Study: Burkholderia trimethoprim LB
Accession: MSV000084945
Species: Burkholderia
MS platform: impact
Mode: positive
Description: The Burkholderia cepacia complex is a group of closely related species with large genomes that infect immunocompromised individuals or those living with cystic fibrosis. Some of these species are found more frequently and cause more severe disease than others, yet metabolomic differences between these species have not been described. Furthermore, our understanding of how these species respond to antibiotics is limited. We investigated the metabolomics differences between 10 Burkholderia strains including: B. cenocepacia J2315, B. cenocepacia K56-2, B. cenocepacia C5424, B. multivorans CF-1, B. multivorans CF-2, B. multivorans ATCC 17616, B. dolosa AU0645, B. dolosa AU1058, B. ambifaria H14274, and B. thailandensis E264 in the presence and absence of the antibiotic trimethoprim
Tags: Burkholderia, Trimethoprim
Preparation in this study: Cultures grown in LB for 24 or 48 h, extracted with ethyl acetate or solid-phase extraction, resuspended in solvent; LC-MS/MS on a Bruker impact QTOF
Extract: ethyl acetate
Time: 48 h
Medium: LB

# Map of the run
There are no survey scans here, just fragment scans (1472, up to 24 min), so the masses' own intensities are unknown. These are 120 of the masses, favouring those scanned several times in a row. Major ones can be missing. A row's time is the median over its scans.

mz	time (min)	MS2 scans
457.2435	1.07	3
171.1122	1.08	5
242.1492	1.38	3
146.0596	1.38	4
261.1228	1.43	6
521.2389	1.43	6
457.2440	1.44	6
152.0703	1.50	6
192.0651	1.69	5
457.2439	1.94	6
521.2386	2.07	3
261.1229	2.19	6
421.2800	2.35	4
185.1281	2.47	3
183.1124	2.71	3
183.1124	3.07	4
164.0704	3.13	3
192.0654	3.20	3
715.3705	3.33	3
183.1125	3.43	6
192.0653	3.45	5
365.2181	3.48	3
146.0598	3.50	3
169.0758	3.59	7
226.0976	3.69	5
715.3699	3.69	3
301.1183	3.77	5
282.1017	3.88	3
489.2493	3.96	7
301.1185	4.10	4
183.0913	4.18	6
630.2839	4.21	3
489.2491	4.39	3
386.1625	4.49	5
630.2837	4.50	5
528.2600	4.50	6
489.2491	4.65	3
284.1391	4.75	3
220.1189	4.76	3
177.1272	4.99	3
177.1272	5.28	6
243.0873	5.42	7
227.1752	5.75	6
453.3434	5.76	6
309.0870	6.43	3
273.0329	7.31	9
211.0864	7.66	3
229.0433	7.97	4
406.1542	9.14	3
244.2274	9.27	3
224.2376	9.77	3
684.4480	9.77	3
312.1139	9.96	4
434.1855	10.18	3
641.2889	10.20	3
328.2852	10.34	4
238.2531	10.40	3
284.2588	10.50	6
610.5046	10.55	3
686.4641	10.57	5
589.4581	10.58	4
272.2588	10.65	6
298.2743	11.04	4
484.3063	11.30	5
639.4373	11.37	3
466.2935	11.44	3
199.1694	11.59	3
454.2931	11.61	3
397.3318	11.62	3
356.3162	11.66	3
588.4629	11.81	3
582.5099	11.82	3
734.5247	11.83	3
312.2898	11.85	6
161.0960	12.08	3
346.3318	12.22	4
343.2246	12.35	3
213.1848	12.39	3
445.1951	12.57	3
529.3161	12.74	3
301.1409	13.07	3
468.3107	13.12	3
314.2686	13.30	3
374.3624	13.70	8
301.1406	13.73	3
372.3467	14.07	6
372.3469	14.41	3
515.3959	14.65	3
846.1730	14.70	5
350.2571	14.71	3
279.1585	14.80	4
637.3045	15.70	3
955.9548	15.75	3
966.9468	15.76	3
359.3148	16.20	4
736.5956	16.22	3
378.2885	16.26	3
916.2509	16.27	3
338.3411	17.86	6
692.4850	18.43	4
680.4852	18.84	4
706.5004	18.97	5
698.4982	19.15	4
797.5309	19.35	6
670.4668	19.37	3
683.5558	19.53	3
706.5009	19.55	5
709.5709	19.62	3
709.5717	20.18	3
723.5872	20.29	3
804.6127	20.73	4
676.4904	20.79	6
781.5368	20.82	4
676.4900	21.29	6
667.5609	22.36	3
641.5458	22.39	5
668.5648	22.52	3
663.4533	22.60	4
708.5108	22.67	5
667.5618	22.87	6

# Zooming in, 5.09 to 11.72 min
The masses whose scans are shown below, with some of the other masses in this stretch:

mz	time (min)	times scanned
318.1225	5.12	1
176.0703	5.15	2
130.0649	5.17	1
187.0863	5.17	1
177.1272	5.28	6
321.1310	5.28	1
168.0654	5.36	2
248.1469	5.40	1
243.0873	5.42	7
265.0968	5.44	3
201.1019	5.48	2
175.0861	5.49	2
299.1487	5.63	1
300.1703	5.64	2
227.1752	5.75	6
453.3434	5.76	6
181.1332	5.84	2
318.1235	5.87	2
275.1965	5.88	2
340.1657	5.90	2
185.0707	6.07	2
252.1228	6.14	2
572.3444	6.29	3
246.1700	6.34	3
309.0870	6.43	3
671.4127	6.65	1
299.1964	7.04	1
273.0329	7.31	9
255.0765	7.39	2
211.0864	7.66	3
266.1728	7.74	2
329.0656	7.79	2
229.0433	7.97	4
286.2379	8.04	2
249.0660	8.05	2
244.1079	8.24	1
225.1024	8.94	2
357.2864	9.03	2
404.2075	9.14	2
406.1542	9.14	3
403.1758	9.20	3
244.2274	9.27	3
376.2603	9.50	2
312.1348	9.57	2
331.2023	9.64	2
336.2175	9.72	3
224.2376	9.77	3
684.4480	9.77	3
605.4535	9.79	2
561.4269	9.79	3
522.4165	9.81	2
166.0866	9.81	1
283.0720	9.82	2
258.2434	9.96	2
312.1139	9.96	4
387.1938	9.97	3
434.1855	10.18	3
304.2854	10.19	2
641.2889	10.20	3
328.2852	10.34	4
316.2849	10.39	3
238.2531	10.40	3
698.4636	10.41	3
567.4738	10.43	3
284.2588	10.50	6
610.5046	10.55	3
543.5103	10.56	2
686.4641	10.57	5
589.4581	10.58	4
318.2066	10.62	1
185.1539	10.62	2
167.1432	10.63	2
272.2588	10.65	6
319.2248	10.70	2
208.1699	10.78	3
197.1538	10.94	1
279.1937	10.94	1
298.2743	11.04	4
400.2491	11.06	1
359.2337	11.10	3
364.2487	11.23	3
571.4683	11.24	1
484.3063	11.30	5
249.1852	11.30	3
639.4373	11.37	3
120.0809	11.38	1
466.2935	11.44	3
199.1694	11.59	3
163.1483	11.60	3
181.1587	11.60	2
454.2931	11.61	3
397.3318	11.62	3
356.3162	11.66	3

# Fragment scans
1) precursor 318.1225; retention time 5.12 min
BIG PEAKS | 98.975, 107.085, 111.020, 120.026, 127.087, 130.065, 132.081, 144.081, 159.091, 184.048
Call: Low-mass fragments fit 159.091 C10H11N2+, 144.081 C10H10N+, 132.081 C9H10N+, 130.065 C9H8N+, 107.085 C8H11+. Commonly read as 159.091 (tryptophan immonium), 130.065 (indole methylene), though other structures fit. No formula scored well. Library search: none.

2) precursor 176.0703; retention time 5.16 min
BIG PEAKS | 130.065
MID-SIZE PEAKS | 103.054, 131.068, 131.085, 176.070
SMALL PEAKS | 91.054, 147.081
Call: [M+H]+ of C10H9NO2, probably Indole-3-acetic acid, O=C(O)Cc1c[nH]c2ccccc12. Likely class: Indoles and derivatives.
Assigned peaks: 176.070 = precursor; 130.065 = C9H8N+ indolylmethyl (quinolinium); 103.054 = C8H7+ loss of C2H3NO2; 91.054 = C7H7+ loss of C3H3NO2
Possible structures for C10H9NO2 [M+H]+ (probability): Indole-3-acetic acid, O=C(O)Cc1c[nH]c2ccccc12: 0.74; not listed: 0.26

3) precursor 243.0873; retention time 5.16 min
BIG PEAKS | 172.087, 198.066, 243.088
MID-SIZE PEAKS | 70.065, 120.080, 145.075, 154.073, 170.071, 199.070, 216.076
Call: C12H10N4O2, [M+H]+: lumichrome or an isomer (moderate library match). Cc1cc2nc3[nH]c(=O)[nH]c(=O)c3nc2cc1C. (Pteridines and derivatives).
Assigned peaks: 243.088 = precursor; 216.076 = C11H10N3O2+ loss of HCN; 198.066 = C11H8N3O+ loss of CH3NO; 172.087 = C10H10N3+ loss of C2HNO2; 170.071 = C10H8N3+ loss of C2H3NO2; 145.075 = C9H9N2+ loss of C3H2N2O2

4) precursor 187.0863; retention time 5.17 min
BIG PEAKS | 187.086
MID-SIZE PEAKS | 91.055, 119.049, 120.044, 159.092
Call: Ion C11H11N2O+, likely [M+H]+ of C11H10N2O; structure open.
Assigned peaks: 187.086 = precursor; 159.092 = C10H11N2+ loss of CO; 120.044 = C7H6NO+ loss of C4H5N; 119.049 = C8H7O+ loss of C3H4N2; 91.055 = C7H7+ loss of C4H4N2O
Possible structures for C11H10N2O [M+H]+ (probability): 4-(2-methylpyrimidin-4-yl)phenol, Cc1nccc(-c2ccc(O)cc2)n1: 0.06; 2-(6-methylpyrimidin-4-yl)phenol, Cc1cc(-c2ccccc2O)ncn1: 0.05; Cc1cnc(-c2ccc(O)cc2)cn1 (in silico): 0.03; not listed: 0.86

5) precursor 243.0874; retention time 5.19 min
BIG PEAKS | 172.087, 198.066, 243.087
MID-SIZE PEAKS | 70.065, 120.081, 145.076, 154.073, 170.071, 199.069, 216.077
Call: C12H10N4O2, [M+H]+: lumichrome or an isomer (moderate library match). Cc1cc2nc3[nH]c(=O)[nH]c(=O)c3nc2cc1C. Class: Pteridines and derivatives.
Assigned peaks: 243.087 = precursor; 216.077 = C11H10N3O2+ loss of HCN; 198.066 = C11H8N3O+ loss of CH3NO; 172.087 = C10H10N3+ loss of C2HNO2; 170.071 = C10H8N3+ loss of C2H3NO2; 145.076 = C9H9N2+ loss of C3H2N2O2

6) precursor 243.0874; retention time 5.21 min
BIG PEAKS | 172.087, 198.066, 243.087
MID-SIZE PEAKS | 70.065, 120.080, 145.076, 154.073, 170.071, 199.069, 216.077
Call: [M+H]+ of C12H10N4O2. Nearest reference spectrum lumichrome, c12cc(C)c(C)cc1nc1[nH]c(=O)[nH]c(=O)c1n2; the fit is partial, so an isomer is as likely. Compound class: Organoheterocyclic compounds > Pteridines and derivatives.
Assigned peaks: 243.087 = precursor; 216.077 = C11H10N3O2+ loss of HCN; 198.066 = C11H8N3O+ loss of CH3NO; 172.087 = C10H10N3+ loss of C2HNO2; 170.071 = C10H8N3+ loss of C2H3NO2; 145.076 = C9H9N2+ loss of C3H2N2O2

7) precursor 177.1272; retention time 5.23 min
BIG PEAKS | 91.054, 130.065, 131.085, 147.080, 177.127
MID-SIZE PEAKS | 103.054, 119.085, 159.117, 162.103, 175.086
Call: Ion C12H17O+, likely [M+H]+ of C12H16O; structure open.
Assigned peaks: 177.127 = precursor; 162.103 = C11H14O+•; 159.117 = C12H15+ loss of H2O; 147.080 = C10H11O+ loss of C2H6; 131.085 = C10H11+ loss of C2H6O; 119.085 = C9H11+ loss of C3H6O; 103.054 = C8H7+ loss of C4H10O; 91.054 = C7H7+ loss of C5H10O

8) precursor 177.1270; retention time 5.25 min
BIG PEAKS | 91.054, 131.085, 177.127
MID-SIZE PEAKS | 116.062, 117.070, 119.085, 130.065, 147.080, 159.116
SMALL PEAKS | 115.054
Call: Ion C12H17O+, likely [M+H]+ of C12H16O; structure open.
Assigned peaks: 177.127 = precursor; 159.116 = C12H15+ loss of H2O; 147.080 = C10H11O+ loss of C2H6; 131.085 = C10H11+ loss of C2H6O; 119.085 = C9H11+ loss of C3H6O; 117.070 = C9H9+ loss of C3H8O; 116.062 = C9H8+•; 115.054 = C9H7+; 91.054 = C7H7+ loss of C5H10O

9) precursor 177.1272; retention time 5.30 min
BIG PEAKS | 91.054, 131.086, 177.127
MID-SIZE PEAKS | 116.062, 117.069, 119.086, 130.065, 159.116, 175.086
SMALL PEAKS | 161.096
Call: Ion C12H17O+, likely [M+H]+ of C12H16O; structure open.
Assigned peaks: 177.127 = precursor; 161.096 = C11H13O+ loss of CH4; 159.116 = C12H15+ loss of H2O; 131.086 = C10H11+ loss of C2H6O; 119.086 = C9H11+ loss of C3H6O; 117.069 = C9H9+ loss of C3H8O; 116.062 = C9H8+•; 91.054 = C7H7+ loss of C5H10O

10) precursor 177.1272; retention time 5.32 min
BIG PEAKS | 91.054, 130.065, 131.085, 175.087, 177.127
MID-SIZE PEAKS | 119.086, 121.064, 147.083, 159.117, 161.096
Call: Ion C12H17O+, likely [M+H]+ of C12H16O; structure open.
Assigned peaks: 177.127 = precursor; 161.096 = C11H13O+ loss of CH4; 159.117 = C12H15+ loss of H2O; 131.085 = C10H11+ loss of C2H6O; 121.064 = C8H9O+ loss of C4H8; 119.086 = C9H11+ loss of C3H6O; 91.054 = C7H7+ loss of C5H10O

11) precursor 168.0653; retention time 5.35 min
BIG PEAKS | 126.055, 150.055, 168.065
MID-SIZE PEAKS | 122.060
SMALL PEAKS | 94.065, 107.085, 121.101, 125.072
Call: Ion C8H10NO3+, likely [M+H]+ of C8H9NO3; structure open.
Assigned peaks: 168.065 = precursor; 150.055 = C8H8NO2+ loss of H2O; 126.055 = C6H8NO2+ loss of C2H2O; 122.060 = C7H8NO+ loss of CH2O2; 94.065 = C6H8N+ loss of C2H2O3

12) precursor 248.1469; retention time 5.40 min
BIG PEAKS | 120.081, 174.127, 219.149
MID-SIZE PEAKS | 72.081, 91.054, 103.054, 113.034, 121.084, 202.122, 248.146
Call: Low-mass fragments fit 174.127 C12H16N+, 120.081 C8H10N+, 103.054 C8H7+, 91.054 C7H7+, 72.081 C4H10N+. Commonly read as 120.081 (phenylalanine immonium), though other structures fit. Tentative formulas, best first: C15H22NS+ 0.14. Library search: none.

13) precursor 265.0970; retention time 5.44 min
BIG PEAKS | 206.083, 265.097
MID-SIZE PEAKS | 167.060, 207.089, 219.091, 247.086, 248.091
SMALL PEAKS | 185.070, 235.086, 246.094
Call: [M+H]+ of C16H12N2O2, probably Perlolyrine, OCc1ccc(-c2nccc3c2[nH]c2ccccc23)o1.
Assigned peaks: 265.097 = precursor; 247.086 = C16H11N2O+ loss of H2O; 235.086 = C15H11N2O+ loss of CH2O; 219.091 = C15H11N2+ loss of CH2O2; 206.083 = C14H10N2+•; 185.070 = C11H9N2O+ loss of C5H4O; 167.060 = C11H7N2+ (*c1nccc2c1[nH]c1ccccc12)
Possible structures for C16H12N2O2 [M+H]+ (probability): Perlolyrine, OCc1ccc(-c2nccc3c2[nH]c2ccccc23)o1: 0.74; not listed: 0.26

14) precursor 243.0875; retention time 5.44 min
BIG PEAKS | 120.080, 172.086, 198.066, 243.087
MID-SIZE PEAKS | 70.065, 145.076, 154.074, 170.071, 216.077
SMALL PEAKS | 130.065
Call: Tentative: lumichrome (C12H10N4O2, [M+H]+), Cc1cc2nc3[nH]c(=O)[nH]c(=O)c3nc2cc1C, or a close isomer. Compound class: Organoheterocyclic compounds / Pteridines and derivatives.
Assigned peaks: 243.087 = precursor; 216.077 = C11H10N3O2+ loss of HCN; 198.066 = C11H8N3O+ loss of CH3NO; 172.086 = C10H10N3+ loss of C2HNO2; 170.071 = C10H8N3+ loss of C2H3NO2; 145.076 = C9H9N2+ loss of C3H2N2O2; 130.065 = C9H8N+

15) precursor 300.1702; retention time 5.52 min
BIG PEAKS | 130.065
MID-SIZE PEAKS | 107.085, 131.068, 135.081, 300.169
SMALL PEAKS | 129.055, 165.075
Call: Ion C17H22N3O2+, likely [M+H]+ of C17H21N3O2; structure open.
Assigned peaks: 300.169 = precursor; 135.081 = C9H11O+; 130.065 = C9H8N+; 107.085 = C8H11+

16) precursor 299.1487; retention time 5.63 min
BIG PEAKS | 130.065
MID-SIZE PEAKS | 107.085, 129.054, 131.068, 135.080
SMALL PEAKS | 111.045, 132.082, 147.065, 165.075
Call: Ion formula probably C15H23O6+. This spectrum alone may not be enough to confirm it. Much of the strong signal is not assigned to this ion.

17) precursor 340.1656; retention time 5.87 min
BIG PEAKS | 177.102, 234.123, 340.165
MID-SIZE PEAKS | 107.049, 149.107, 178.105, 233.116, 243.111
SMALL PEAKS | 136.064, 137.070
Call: Ion C19H22N3O3+, likely [M+H]+ of C19H21N3O3; structure open. A better scan would help confirm this.
Assigned peaks: 340.165 = precursor; 243.111 = C14H15N2O2+ loss of C5H7NO; 234.123 = C12H16N3O2+; 177.102 = C10H13N2O+; 149.107 = C9H13N2+; 136.064 = C7H8N2O+•; 107.049 = C7H7O+

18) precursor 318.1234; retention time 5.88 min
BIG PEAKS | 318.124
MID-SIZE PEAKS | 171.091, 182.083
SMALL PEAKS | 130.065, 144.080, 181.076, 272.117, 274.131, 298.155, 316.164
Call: Ion formula probably C19H16N3O2+.
Assigned peaks: 318.124 = precursor; 272.117 = C18H14N3+ loss of CH2O2; 182.083 = C12H10N2+•; 181.076 = C12H9N2+; 171.091 = C11H11N2+; 144.080 = C10H10N+; 130.065 = C9H8N+

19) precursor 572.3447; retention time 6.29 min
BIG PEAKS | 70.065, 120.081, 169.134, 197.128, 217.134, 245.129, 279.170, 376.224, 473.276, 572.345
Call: [M+H]+ of C30H45N5O6; a weak lead is CC(C)CC(NC(=O)C(Cc1ccccc1)NC(=O)C1CCCN1C(=O)C1CCCN1C(=O)C(N)C(C)C)C(=O)O or something close to it. Likely class: Polypeptides.
Assigned peaks: 572.345 = precursor; 473.276 = C25H37N4O5+ loss of C5H9NO; 376.224 = C20H30N3O4+; 279.170 = C15H23N2O3+; 245.129 = C14H17N2O2+; 217.134 = C13H17N2O+; 197.128 = C10H17N2O2+; 169.134 = C9H17N2O+; 120.081 = C8H10N+; 70.065 = C4H8N+

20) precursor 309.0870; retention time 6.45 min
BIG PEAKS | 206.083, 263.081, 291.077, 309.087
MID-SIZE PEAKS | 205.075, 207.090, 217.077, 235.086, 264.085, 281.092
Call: [M+H]+ of C17H12N2O4, probably Flazin, O=C(O)c1cc2c([nH]c3ccccc32)c(-c2ccc(CO)o2)n1. Likely class: Harmala alkaloids.
Assigned peaks: 309.087 = precursor; 291.077 = C17H11N2O3+ loss of H2O; 281.092 = C16H13N2O3+ loss of CO; 263.081 = C16H11N2O2+ loss of CH2O2; 235.086 = C15H11N2O+ loss of C2H2O3; 217.077 = C15H9N2+ loss of C2H4O4; 206.083 = C14H10N2+•; 205.075 = C14H9N2+
Possible structures for C17H12N2O4 [M+H]+ (probability): Flazin, O=C(O)c1cc2c([nH]c3ccccc32)c(-c2ccc(CO)o2)n1: 0.81; not listed: 0.19

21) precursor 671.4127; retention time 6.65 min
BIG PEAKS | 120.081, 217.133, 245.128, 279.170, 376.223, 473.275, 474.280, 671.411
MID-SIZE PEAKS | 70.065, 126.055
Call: [M+H]+ of C35H54N6O7; a weak lead is CC(C)CC(NC(=O)C(Cc1ccccc1)NC(=O)C1CCCN1C(=O)C1CCCN1C(=O)C(NC(=O)C(N)C(C)C)C(C)C)C(=O)O or something close to it. Likely class: Polypeptides.
Assigned peaks: 671.411 = precursor; 473.275 = C25H37N4O5+; 376.223 = C20H30N3O4+; 279.170 = C15H23N2O3+; 245.128 = C14H17N2O2+; 217.133 = C13H17N2O+; 126.055 = C6H8NO2+; 120.081 = C8H10N+; 70.065 = C4H8N+

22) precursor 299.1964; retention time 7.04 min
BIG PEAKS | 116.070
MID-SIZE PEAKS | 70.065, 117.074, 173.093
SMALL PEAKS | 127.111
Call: [M+H]+ of C15H26N2O4; probably 1-[2-(octanoylamino)acetyl]pyrrolidine-2-carboxylic acid, CCCCCCCC(=O)NCC(=O)N1CCCC1C(=O)O or a near isomer. Likely class: Carboxylic acids and derivatives.
Assigned peaks: 173.093 = C7H13N2O3+; 127.111 = C8H15O+; 116.070 = C5H10NO2+; 70.065 = C4H8N+

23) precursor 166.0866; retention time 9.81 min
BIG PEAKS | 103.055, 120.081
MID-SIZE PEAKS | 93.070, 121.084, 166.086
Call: [M+H]+ of C9H11NO2; probably Phenylalanine, NC(Cc1ccccc1)C(=O)O or a near isomer. Likely class: Carboxylic acids and derivatives.
Assigned peaks: 166.086 = precursor; 120.081 = C8H10N+ loss of CH2O2; 103.055 = C8H7+ loss of CH5NO2; 93.070 = C7H9+ loss of C2H3NO2
Possible structures for C9H11NO2 [M+H]+ (probability): Phenylalanine, NC(Cc1ccccc1)C(=O)O: 0.47; not listed: 0.53

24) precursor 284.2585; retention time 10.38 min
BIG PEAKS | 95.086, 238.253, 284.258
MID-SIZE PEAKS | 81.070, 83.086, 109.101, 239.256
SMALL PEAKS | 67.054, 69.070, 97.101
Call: Composition C17H34NO2+; not identified further.
Assigned peaks: 284.258 = precursor; 238.253 = C16H32N+ loss of CH2O2; 109.101 = C8H13+; 97.101 = C7H13+; 95.086 = C7H11+; 83.086 = C6H11+; 81.070 = C6H9+; 67.054 = C5H7+

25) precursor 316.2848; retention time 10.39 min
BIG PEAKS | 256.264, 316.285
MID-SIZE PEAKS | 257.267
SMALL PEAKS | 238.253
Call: Ion C18H38NO3+, likely [M+H]+ of C18H37NO3; structure open.
Assigned peaks: 316.285 = precursor; 256.264 = C16H34NO+ loss of C2H4O2

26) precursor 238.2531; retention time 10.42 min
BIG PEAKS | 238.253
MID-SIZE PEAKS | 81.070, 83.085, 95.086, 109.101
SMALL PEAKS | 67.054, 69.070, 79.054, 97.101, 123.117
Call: Composition C16H32N+; not identified further.
Assigned peaks: 238.253 = precursor; 123.117 = C9H15+; 109.101 = C8H13+; 97.101 = C7H13+; 95.086 = C7H11+; 83.085 = C6H11+; 81.070 = C6H9+; 79.054 = C6H7+; 69.070 = C5H9+; 67.054 = C5H7+

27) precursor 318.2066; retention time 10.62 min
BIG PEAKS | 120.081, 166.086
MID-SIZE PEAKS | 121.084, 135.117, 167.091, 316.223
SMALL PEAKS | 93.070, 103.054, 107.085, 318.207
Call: Composition C19H28NO3+; not identified further. Likely class: Carboxylic acids and derivatives.
Assigned peaks: 318.207 = precursor; 166.086 = C9H12NO2+; 135.117 = C10H15+; 120.081 = C8H10N+; 103.054 = C8H7+

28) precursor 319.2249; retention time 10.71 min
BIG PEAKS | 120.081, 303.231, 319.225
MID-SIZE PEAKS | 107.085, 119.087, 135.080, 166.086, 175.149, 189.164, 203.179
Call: Low-mass fragments fit 107.085 C8H11+. No formula scored well. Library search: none.

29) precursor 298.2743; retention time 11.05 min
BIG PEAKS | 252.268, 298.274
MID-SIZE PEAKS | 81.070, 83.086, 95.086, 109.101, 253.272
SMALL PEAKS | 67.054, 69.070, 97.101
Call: Ion C18H36NO2+, likely [M+H]+ of C18H35NO2; structure open.
Assigned peaks: 298.274 = precursor; 252.268 = C17H34N+ loss of CH2O2; 109.101 = C8H13+; 95.086 = C7H11+; 83.086 = C6H11+; 81.070 = C6H9+
Possible structures for C18H35NO2 [M+H]+ (probability): 2-aminooctadec-9-enoic acid, CCCCCCCCC=CCCCCCCC(N)C(=O)O: 0.41; 6-dodecylpiperidine-2-carboxylic acid, CCCCCCCCCCCCC1CCCC(C(=O)O)N1: 0.06; not listed: 0.53

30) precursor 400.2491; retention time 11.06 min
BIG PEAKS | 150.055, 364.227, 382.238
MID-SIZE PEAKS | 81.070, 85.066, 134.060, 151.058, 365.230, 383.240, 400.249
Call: Ion C24H34NO4+, likely [M+H]+ of C24H33NO4; structure open.
Assigned peaks: 400.249 = precursor; 382.238 = C24H32NO3+ loss of H2O; 364.227 = C24H30NO2+ loss of 2 H2O; 150.055 = C8H8NO2+; 134.060 = C8H8NO+; 81.070 = C6H9+
Possible structures for C24H33NO4 [M+H]+ (probability): CC(=CCCC(C)=CCc1cc(C(=O)O)ccc1N)CCC=C(C)CCC(=O)O (in silico): 0.17; not listed: 0.83

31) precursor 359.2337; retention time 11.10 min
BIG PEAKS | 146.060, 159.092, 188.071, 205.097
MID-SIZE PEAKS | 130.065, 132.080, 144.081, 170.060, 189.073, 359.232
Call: [M+H]+, C21H30N2O3, CCCCCCCCCC(=O)NC(Cc1c[nH]c2ccccc12)C(=O)O, C10:0 N-Acyl Tryptophan [level 2] Regioisomers cannot be ruled out by MS2.
Assigned peaks: 359.232 = precursor; 205.097 = C11H13N2O2+ (*NC(Cc1c[nH]c2ccccc12)C(=O)O); 188.071 = C11H10NO2+ (*C(Cc1c[nH]c2ccccc12)C(=O)O); 170.060 = C11H8NO+; 159.092 = C10H11N2+ tryptophan immonium; 146.060 = C9H8NO+; 144.081 = C10H10N+; 132.080 = C9H10N+ (*Cc1c[nH]c2ccccc12); 130.065 = C9H8N+ indolylmethyl (quinolinium)

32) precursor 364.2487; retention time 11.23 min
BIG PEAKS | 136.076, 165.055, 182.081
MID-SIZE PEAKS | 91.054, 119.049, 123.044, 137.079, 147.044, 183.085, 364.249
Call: N-Dodecanoyl-L-Tyrosine, C21H33NO4, [M+H]+, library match (level 2). SMILES CCCCCCCCCCCC(=O)NC(Cc1ccc(O)cc1)C(=O)O Chain isomers are possible. Belongs to Organic acids and derivatives / Carboxylic acids and derivatives.
Assigned peaks: 364.249 = precursor; 182.081 = C9H12NO3+; 165.055 = C9H9O3+; 147.044 = C9H7O2+; 136.076 = C8H10NO+; 123.044 = C7H7O2+; 119.049 = C8H7O+; 91.054 = C7H7+

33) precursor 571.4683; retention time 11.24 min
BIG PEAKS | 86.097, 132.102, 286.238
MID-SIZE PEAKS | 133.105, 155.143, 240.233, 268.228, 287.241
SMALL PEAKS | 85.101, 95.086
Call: Composition C32H63N2O6+; not identified further. Likely class: Carboxylic acids and derivatives.
Assigned peaks: 286.238 = C16H32NO3+; 268.228 = C16H30NO2+; 240.233 = C15H30NO+; 155.143 = C10H19O+; 132.102 = C6H14NO2+; 86.097 = C5H12N+

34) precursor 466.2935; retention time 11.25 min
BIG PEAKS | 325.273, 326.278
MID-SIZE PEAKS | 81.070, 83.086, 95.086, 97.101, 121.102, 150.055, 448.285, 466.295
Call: Lipid: LPE 17:1 (C22H44NO7P, [M+H]+).
Assigned peaks: 466.295 = precursor; 325.273 = C20H37O3+; 150.055 = C8H8NO2+; 121.102 = C9H13+; 97.101 = C7H13+; 95.086 = C7H11+; 83.086 = C6H11+; 81.070 = C6H9+

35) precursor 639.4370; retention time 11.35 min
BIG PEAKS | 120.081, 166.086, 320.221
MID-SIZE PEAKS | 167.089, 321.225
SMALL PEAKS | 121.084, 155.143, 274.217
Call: Composition C38H59N2O6+; not identified further. Likely class: Carboxylic acids and derivatives.
Assigned peaks: 320.221 = C19H30NO3+; 166.086 = C9H12NO2+; 155.143 = C10H19O+; 120.081 = C8H10N+

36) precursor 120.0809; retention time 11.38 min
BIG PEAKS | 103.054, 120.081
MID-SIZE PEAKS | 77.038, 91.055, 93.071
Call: Composition C8H10N+; not identified further.
Assigned peaks: 120.081 = precursor; 103.054 = C8H7+ loss of NH3; 93.071 = C7H9+ loss of HCN; 91.055 = C7H7+ loss of CH3N; 77.038 = C6H5+ loss of C2H5N

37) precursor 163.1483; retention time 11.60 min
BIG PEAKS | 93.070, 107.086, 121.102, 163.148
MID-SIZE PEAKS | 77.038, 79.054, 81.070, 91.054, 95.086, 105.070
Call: Composition C12H19+; not identified further.
Assigned peaks: 163.148 = precursor; 121.102 = C9H13+ loss of C3H6; 107.086 = C8H11+ loss of C4H8; 105.070 = C8H9+ loss of C4H10; 95.086 = C7H11+ loss of C5H8; 93.070 = C7H9+ loss of C5H10; 91.054 = C7H7+ loss of C5H12; 81.070 = C6H9+ loss of C6H10; 79.054 = C6H7+ loss of C6H12; 77.038 = C6H5+ loss of C6H14

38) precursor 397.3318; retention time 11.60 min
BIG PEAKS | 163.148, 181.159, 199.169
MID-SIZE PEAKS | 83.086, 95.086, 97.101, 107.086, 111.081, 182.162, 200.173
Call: Composition C24H45O4+; not identified further. Likely class: Lactones.
Assigned peaks: 199.169 = C12H23O2+; 181.159 = C12H21O+; 163.148 = C12H19+; 111.081 = C7H11O+; 107.086 = C8H11+; 97.101 = C7H13+; 95.086 = C7H11+; 83.086 = C6H11+

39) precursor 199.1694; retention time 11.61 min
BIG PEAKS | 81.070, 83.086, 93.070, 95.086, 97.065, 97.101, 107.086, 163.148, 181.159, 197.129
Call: Composition C12H23O2+; not identified further. Likely class: Lactones.
Assigned peaks: 181.159 = C12H21O+ loss of H2O; 163.148 = C12H19+ loss of 2 H2O; 107.086 = C8H11+; 97.101 = C7H13+; 97.065 = C6H9O+; 95.086 = C7H11+; 93.070 = C7H9+; 83.086 = C6H11+; 81.070 = C6H9+

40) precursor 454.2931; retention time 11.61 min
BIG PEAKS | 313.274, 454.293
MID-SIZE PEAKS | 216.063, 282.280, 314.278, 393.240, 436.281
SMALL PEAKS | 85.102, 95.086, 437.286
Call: Lipid: LPE 16:0 (C21H44NO7P, [M+H]+). The spectrum gives chain length, not branching or attachment site.
Assigned peaks: 454.293 = precursor; 436.281 = C21H43NO6P+ loss of H2O; 393.240 = C19H38O6P+ loss of C2H7NO; 313.274 = C19H37O3+; 282.280 = C18H36NO+; 216.063 = C5H15NO6P+; 95.086 = C7H11+; 85.102 = C6H13+

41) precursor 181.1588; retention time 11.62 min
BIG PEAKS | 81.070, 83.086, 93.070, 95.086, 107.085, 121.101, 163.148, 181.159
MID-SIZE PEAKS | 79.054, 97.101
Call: Composition C12H21O+; not identified further.
Assigned peaks: 181.159 = precursor; 163.148 = C12H19+ loss of H2O; 121.101 = C9H13+ loss of C3H8O; 107.085 = C8H11+ loss of C4H10O; 97.101 = C7H13+ loss of C5H8O; 95.086 = C7H11+ loss of C5H10O; 93.070 = C7H9+ loss of C5H12O; 83.086 = C6H11+ loss of C6H10O; 81.070 = C6H9+; 79.054 = C6H7+

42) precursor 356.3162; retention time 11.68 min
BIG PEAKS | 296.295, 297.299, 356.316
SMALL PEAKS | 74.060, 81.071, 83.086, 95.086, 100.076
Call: Ion C21H42NO3+, likely [M+H]+ of C21H41NO3; structure open.
Assigned peaks: 356.316 = precursor; 296.295 = C19H38NO+ loss of C2H4O2; 95.086 = C7H11+; 74.060 = C3H8NO+

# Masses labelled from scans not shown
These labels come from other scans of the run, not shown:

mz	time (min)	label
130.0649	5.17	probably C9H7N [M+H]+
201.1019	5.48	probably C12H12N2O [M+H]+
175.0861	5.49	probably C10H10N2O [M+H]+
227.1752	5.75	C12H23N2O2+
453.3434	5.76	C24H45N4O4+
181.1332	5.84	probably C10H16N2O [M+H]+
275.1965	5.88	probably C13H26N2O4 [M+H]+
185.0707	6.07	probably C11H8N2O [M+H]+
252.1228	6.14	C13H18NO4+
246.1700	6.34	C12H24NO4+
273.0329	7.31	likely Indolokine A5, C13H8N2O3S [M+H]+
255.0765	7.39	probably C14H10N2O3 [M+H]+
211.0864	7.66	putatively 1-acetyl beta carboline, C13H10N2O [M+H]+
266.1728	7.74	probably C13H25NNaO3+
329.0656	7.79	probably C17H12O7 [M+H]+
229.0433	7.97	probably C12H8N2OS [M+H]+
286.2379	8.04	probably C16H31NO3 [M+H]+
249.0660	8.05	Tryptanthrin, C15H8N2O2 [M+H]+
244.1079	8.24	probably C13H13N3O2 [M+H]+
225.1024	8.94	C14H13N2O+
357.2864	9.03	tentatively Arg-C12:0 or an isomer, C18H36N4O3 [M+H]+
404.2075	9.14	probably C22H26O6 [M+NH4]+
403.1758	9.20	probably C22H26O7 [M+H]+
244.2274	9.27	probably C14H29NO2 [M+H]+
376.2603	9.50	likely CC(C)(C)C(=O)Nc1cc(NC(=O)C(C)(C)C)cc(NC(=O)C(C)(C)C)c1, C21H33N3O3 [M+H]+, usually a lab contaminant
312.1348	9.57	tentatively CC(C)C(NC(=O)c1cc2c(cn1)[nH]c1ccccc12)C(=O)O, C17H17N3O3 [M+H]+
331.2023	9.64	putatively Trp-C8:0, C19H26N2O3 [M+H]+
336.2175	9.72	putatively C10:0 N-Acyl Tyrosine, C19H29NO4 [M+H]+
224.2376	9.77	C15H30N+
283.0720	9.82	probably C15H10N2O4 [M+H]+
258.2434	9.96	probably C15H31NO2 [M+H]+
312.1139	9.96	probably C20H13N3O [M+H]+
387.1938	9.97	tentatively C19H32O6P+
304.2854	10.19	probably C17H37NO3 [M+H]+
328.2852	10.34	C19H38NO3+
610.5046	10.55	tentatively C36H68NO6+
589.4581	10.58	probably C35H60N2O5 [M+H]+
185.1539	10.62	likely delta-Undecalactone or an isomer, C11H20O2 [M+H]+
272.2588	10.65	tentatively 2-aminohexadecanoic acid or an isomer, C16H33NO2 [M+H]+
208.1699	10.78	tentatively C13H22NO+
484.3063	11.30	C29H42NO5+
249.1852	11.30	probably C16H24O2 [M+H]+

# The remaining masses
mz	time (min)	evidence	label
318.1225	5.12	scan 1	no label
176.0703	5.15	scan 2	likely Indole-3-acetic acid, C10H9NO2 [M+H]+
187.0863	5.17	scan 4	probably C11H10N2O [M+H]+
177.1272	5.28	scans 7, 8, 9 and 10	probably C12H16O [M+H]+
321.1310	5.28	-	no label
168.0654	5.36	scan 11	probably C8H9NO3 [M+H]+
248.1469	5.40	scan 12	no label
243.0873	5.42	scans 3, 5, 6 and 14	tentatively lumichrome or an isomer, C12H10N4O2 [M+H]+
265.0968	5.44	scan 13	likely Perlolyrine, C16H12N2O2 [M+H]+
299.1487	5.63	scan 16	tentatively C15H23O6+ (the spectrum may be mixed)
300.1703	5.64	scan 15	probably C17H21N3O2 [M+H]+
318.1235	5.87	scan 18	tentatively C19H16N3O2+
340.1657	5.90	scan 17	probably C19H21N3O3 [M+H]+
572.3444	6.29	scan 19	tentatively CC(C)CC(NC(=O)C(Cc1ccccc1)NC(=O)C1CCCN1C(=O)C1CCCN1C(=O)C(N)C(C)C)C(=O)O or an isomer, C30H45N5O6 [M+H]+
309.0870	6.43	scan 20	likely Flazin, C17H12N2O4 [M+H]+
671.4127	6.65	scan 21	tentatively CC(C)CC(NC(=O)C(Cc1ccccc1)NC(=O)C1CCCN1C(=O)C1CCCN1C(=O)C(NC(=O)C(N)C(C)C)C(C)C)C(=O)O or an isomer, C35H54N6O7 [M+H]+
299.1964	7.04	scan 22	likely 1-[2-(octanoylamino)acetyl]pyrrolidine-2-carboxylic acid or an isomer, C15H26N2O4 [M+H]+
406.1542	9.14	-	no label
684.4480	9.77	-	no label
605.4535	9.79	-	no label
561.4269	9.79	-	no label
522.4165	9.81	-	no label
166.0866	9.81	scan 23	likely Phenylalanine or an isomer, C9H11NO2 [M+H]+
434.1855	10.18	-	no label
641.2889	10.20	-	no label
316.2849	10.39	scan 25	probably C18H37NO3 [M+H]+
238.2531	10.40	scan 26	C16H32N+
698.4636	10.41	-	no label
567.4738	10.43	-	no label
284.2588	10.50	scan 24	C17H34NO2+
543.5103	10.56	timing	probably [2M+H]+ of the molecule that gives 272.2588 (tentatively 2-aminohexadecanoic acid or an isomer)
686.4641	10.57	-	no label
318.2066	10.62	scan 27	C19H28NO3+
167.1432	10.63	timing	probably [M+H-H2O]+ of the molecule that gives 185.1539 (likely delta-Undecalactone or an isomer)
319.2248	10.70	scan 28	no label
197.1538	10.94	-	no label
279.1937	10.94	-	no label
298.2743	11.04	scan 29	probably C18H35NO2 [M+H]+
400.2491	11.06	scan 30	probably C24H33NO4 [M+H]+
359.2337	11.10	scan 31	putatively C10:0 N-Acyl Tryptophan, C21H30N2O3 [M+H]+
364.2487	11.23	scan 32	putatively N-Dodecanoyl-L-Tyrosine or an isomer, C21H33NO4 [M+H]+
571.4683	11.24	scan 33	C32H63N2O6+
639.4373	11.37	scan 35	C38H59N2O6+
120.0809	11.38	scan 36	C8H10N+
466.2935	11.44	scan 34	LPE 17:1, C22H44NO7P [M+H]+
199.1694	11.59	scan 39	C12H23O2+
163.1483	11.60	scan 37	C12H19+
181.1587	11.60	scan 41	C12H21O+
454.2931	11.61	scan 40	LPE 16:0, C21H44NO7P [M+H]+
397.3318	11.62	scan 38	C24H45O4+
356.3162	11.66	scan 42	probably C21H41NO3 [M+H]+

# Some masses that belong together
- At 10.62 min, 2 masses probably come from one molecule, likely delta-Undecalactone or an isomer (C11H20O2): 185.1539 [M+H]+ and 167.1432 [M+H-H2O]+.
- At 10.65 min, 2 masses probably come from one molecule, tentatively 2-aminohexadecanoic acid or an isomer (C16H33NO2): 272.2588 [M+H]+ and 543.5103 [2M+H]+.